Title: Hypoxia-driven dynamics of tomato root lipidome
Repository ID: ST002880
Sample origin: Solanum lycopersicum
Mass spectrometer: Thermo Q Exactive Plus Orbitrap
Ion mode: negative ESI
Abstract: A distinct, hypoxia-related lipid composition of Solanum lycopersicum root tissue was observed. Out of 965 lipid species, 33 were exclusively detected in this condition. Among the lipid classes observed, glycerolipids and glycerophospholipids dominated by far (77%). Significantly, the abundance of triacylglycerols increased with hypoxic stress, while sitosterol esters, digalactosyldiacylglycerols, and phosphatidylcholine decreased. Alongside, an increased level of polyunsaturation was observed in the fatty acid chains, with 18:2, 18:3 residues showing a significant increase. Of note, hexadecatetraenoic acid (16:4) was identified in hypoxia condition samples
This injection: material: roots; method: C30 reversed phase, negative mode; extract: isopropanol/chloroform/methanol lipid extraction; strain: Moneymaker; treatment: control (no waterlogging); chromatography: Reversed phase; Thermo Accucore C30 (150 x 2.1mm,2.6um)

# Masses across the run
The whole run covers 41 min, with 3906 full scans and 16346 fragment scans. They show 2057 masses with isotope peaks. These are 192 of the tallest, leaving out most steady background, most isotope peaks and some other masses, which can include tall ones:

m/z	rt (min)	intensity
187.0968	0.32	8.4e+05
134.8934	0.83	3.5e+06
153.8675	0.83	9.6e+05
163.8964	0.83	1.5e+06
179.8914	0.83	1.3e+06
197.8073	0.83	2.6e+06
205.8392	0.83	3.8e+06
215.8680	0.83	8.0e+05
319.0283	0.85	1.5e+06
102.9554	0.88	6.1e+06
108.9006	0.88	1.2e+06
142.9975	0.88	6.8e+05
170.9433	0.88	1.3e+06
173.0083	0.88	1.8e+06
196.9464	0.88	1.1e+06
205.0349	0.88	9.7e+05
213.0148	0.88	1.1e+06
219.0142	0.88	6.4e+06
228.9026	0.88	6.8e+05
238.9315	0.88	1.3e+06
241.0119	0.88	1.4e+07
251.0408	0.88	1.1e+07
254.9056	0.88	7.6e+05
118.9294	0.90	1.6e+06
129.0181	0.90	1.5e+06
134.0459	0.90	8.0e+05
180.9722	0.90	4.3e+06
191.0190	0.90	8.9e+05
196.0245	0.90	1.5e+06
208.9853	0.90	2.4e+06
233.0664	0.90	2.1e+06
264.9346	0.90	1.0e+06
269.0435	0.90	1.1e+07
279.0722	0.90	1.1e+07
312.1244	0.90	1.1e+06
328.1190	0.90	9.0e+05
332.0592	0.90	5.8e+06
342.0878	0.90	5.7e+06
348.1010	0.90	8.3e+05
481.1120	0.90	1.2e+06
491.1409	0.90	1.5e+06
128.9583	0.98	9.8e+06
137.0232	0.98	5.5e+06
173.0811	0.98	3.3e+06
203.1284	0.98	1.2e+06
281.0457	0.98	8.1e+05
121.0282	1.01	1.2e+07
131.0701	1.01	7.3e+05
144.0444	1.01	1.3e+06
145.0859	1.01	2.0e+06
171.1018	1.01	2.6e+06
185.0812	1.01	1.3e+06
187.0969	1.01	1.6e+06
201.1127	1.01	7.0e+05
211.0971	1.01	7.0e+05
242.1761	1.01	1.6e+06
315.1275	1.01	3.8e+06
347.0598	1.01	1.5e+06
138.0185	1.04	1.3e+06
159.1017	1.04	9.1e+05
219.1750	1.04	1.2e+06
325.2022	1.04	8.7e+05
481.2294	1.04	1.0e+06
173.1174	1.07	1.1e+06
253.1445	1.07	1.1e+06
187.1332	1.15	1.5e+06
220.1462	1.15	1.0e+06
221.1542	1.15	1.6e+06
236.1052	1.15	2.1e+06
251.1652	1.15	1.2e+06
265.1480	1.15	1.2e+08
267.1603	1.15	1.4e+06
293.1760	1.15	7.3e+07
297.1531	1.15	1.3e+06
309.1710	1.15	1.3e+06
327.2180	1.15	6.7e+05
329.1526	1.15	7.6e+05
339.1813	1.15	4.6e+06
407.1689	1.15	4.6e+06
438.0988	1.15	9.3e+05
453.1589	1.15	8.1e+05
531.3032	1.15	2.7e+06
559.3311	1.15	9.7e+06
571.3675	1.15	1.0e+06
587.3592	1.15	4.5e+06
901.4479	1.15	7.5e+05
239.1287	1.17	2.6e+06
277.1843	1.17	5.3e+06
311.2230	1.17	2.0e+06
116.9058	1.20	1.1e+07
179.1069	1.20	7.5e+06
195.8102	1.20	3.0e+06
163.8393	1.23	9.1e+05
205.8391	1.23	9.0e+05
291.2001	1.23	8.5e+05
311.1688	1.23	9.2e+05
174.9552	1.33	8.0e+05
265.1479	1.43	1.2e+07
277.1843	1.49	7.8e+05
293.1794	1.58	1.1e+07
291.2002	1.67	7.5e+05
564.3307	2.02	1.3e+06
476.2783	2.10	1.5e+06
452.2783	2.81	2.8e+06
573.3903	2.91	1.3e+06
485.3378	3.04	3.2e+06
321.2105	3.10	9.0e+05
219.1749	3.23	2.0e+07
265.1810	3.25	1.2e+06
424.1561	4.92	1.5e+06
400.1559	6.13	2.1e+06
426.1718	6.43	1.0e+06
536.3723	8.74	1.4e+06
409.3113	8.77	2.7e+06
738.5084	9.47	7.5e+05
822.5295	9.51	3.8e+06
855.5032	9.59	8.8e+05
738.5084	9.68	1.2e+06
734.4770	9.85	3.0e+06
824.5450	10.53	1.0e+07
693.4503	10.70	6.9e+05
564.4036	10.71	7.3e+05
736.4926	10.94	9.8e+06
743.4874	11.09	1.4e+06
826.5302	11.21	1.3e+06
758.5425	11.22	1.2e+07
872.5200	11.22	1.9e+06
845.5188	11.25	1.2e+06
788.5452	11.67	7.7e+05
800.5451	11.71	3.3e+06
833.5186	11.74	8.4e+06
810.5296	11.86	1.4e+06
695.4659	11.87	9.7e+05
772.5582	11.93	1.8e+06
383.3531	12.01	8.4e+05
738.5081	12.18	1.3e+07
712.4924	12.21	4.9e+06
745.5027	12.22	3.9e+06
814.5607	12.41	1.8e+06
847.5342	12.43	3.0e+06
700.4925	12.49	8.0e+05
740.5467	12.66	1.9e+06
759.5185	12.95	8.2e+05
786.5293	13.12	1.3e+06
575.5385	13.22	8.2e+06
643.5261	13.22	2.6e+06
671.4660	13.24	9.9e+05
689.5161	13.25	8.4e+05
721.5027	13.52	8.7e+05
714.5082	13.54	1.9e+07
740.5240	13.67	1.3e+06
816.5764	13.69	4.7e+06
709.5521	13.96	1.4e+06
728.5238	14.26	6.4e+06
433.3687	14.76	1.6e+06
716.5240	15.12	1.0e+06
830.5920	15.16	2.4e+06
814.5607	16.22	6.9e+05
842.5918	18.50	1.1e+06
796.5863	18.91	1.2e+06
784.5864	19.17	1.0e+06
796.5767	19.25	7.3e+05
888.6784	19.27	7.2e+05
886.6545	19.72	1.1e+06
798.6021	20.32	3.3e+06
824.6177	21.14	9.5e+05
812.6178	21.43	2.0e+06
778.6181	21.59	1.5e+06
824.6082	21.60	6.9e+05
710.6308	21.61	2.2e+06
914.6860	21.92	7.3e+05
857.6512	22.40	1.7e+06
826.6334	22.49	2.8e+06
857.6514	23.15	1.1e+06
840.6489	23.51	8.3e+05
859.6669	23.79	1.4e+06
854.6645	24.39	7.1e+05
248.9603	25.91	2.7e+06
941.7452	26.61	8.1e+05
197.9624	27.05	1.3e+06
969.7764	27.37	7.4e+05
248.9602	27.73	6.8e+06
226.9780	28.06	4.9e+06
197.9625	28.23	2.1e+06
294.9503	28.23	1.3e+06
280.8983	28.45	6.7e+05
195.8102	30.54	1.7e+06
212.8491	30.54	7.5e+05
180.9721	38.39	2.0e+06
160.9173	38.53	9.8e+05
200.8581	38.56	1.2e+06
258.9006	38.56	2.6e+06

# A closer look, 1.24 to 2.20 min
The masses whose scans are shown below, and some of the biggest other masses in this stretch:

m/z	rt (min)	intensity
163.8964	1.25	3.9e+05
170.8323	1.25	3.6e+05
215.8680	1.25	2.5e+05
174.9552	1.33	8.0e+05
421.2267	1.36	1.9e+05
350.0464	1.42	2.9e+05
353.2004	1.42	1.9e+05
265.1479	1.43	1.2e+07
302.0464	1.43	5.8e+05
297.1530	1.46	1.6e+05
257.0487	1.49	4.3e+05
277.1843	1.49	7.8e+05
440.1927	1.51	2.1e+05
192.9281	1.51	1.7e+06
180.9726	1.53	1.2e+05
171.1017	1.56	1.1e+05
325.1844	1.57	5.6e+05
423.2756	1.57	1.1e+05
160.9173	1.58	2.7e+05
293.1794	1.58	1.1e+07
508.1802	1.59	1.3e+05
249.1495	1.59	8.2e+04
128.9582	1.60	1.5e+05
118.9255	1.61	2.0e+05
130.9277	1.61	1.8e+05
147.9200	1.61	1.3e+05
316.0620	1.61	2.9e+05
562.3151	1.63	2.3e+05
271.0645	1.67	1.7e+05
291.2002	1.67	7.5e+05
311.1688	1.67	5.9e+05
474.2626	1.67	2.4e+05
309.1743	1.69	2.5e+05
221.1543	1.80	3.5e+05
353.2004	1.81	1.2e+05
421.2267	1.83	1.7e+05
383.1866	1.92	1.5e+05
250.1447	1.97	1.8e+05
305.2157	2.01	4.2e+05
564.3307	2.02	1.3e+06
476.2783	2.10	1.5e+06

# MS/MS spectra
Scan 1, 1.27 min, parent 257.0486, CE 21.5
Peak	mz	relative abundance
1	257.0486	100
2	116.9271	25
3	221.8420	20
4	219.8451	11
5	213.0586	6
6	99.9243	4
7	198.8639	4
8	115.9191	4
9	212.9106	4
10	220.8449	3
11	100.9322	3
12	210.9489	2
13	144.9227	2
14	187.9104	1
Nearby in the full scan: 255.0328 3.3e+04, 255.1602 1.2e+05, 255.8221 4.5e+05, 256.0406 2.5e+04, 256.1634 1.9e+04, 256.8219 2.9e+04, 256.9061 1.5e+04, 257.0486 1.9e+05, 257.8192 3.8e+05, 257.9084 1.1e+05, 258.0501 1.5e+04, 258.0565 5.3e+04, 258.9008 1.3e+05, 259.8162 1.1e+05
Reads as inorganic or metal-containing ion. (p = 0.80)

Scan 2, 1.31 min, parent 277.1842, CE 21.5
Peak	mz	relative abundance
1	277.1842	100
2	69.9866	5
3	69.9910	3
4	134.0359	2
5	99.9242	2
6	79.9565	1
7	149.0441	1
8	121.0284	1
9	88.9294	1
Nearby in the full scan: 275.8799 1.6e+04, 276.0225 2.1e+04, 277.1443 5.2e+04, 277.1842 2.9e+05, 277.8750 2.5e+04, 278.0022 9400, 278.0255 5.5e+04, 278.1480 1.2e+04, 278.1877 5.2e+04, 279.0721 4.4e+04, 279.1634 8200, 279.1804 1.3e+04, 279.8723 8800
Tentative composition C14H29O3S-. This scan alone may not settle the call.

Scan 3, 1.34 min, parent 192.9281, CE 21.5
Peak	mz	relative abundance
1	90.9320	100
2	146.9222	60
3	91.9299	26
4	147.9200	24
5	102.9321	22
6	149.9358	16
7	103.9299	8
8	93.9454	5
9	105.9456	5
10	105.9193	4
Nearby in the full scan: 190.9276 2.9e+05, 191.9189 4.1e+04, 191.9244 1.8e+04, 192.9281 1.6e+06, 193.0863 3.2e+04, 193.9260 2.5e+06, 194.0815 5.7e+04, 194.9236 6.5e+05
Reads as inorganic or metal-containing ion. (p = 0.80)

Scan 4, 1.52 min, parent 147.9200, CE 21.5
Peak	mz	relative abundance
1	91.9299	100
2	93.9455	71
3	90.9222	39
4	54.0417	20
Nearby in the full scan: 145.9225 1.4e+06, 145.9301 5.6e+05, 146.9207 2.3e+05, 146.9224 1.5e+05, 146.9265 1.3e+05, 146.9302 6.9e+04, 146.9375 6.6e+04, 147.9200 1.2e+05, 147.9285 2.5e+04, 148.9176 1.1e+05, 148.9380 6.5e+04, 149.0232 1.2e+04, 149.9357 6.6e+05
Reads as inorganic or metal-containing ion. (p = 0.80)

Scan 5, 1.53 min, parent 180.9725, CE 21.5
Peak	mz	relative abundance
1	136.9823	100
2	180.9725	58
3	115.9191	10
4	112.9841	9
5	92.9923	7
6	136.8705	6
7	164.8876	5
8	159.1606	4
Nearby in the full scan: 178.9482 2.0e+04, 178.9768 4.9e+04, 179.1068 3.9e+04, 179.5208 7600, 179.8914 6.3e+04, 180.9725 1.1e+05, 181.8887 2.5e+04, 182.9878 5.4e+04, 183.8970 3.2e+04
Reads as inorganic or metal-containing ion. (p = 0.80)

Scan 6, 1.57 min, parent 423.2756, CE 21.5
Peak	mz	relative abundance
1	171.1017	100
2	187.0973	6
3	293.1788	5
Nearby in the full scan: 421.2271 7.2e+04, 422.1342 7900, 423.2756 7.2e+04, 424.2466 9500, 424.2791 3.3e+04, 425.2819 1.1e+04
The ion is C24H39O6-. This scan alone may not settle the call. (p = 0.93).
Peak assignments:
- 187.0973 C9H15O4-
- 171.1017 C9H15O3-

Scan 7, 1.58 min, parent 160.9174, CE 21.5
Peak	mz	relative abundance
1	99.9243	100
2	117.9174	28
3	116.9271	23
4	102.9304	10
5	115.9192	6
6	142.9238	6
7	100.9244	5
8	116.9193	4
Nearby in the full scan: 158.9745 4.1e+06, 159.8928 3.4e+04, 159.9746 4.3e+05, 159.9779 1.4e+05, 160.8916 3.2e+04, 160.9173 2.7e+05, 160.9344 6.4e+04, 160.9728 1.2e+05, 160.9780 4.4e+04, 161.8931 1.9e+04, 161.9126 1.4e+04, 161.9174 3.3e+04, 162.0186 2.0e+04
Reads as inorganic or metal-containing ion. (p = 0.80)

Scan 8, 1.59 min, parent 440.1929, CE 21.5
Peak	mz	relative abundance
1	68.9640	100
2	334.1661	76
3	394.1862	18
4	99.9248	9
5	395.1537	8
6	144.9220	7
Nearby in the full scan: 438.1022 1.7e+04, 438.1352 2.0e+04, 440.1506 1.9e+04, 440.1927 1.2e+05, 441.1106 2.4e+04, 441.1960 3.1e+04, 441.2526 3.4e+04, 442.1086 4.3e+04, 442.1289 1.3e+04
The ion is C21H30NO9-. This scan alone may not settle the call. Some main peaks are unassigned, so the spectrum may be mixed.

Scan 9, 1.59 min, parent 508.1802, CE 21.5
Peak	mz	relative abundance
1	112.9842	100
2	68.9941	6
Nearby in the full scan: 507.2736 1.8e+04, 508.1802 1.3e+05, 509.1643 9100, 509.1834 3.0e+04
Tentative composition C22H31NNaO11-. This ion alone may not settle the call.

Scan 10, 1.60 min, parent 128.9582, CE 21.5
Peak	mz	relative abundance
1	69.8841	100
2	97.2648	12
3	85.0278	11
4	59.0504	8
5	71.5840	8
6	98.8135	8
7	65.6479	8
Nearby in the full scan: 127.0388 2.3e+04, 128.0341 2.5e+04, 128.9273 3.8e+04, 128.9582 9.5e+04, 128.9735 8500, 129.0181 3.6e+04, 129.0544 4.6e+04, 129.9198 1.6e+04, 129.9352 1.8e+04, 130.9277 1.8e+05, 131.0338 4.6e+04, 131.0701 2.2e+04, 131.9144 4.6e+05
Reads as inorganic or metal-containing ion. This scan alone may not settle the call. (p = 0.78) The spectrum may be mixed.

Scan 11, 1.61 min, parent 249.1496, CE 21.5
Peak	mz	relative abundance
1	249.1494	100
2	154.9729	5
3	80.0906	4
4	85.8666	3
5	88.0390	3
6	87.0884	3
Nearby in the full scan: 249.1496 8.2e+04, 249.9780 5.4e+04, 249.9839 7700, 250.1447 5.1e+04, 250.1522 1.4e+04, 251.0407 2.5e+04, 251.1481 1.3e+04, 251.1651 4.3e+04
Tentative composition C15H21O3-.

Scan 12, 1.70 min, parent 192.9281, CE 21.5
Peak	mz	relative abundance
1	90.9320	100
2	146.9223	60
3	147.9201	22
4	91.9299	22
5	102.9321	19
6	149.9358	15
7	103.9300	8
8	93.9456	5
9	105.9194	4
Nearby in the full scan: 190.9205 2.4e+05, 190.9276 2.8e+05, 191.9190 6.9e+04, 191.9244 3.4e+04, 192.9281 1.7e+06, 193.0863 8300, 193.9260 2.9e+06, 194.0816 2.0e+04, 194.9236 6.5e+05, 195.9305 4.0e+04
Reads as inorganic or metal-containing ion. (p = 0.80)

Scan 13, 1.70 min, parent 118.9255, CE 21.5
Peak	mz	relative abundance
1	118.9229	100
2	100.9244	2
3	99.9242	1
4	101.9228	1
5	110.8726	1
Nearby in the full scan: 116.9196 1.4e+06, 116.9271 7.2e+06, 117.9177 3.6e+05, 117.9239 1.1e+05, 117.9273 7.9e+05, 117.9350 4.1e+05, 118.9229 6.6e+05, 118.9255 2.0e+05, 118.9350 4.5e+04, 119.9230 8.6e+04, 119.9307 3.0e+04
Reads as inorganic or metal-containing ion. (p = 0.80)

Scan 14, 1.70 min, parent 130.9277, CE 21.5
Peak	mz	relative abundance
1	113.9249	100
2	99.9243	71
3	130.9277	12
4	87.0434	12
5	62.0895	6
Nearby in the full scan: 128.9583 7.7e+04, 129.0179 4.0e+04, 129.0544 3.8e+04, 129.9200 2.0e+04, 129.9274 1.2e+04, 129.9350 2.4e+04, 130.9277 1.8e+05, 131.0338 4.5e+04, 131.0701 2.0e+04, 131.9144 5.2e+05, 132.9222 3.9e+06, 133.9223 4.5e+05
Reads as inorganic or metal-containing ion. (p = 0.80)

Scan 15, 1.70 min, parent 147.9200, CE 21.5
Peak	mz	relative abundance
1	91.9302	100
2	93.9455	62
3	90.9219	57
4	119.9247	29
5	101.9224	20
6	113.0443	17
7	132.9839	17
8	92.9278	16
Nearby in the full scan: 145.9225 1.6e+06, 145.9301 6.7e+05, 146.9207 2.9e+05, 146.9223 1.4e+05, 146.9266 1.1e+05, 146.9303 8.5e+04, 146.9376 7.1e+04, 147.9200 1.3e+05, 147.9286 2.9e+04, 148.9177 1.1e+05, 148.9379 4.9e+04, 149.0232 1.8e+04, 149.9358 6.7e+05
Reads as inorganic or metal-containing ion. (p = 0.80)

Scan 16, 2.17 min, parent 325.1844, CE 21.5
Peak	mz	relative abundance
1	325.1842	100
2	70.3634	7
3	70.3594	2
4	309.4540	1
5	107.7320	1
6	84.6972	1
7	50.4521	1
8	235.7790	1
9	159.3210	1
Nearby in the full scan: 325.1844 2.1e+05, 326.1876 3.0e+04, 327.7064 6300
The ion is C18H29O3S-. This scan alone may not settle the call.

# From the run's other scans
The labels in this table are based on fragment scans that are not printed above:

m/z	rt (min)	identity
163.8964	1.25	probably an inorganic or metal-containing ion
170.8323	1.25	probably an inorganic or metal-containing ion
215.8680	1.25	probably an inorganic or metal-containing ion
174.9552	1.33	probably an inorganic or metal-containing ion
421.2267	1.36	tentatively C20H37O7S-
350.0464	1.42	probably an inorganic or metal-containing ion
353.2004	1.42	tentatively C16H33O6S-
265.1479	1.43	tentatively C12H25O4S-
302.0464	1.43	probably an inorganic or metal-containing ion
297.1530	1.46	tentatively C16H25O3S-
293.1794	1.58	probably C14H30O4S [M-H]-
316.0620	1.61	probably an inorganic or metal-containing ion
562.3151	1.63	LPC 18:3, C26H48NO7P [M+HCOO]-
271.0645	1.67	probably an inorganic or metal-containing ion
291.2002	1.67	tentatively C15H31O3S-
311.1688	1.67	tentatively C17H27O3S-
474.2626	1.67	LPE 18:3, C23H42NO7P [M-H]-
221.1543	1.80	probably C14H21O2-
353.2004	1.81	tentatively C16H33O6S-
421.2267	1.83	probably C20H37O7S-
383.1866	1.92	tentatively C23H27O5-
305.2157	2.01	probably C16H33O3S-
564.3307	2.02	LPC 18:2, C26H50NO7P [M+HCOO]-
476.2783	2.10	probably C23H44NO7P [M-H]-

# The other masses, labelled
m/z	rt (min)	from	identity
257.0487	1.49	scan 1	probably an inorganic or metal-containing ion
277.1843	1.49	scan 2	tentatively C14H29O3S-
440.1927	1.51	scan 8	probably C21H30NO9- (the spectrum may be mixed)
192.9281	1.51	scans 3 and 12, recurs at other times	probably an inorganic or metal-containing ion (perhaps background, or a peak's tail)
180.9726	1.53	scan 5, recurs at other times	probably an inorganic or metal-containing ion (perhaps background, or a peak's tail)
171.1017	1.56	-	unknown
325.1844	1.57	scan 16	probably C18H29O3S-
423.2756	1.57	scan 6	probably C24H39O6-
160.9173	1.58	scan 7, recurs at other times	probably an inorganic or metal-containing ion (perhaps background, or a peak's tail)
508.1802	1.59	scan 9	tentatively C22H31NNaO11-
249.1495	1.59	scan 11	tentatively C15H21O3-
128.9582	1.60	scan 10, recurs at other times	probably an inorganic or metal-containing ion (perhaps background, or a peak's tail)
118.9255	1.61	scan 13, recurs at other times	probably an inorganic or metal-containing ion (perhaps background, or a peak's tail)
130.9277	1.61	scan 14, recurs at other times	probably an inorganic or metal-containing ion (perhaps background, or a peak's tail)
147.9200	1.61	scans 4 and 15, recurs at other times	probably an inorganic or metal-containing ion (perhaps background, or a peak's tail)
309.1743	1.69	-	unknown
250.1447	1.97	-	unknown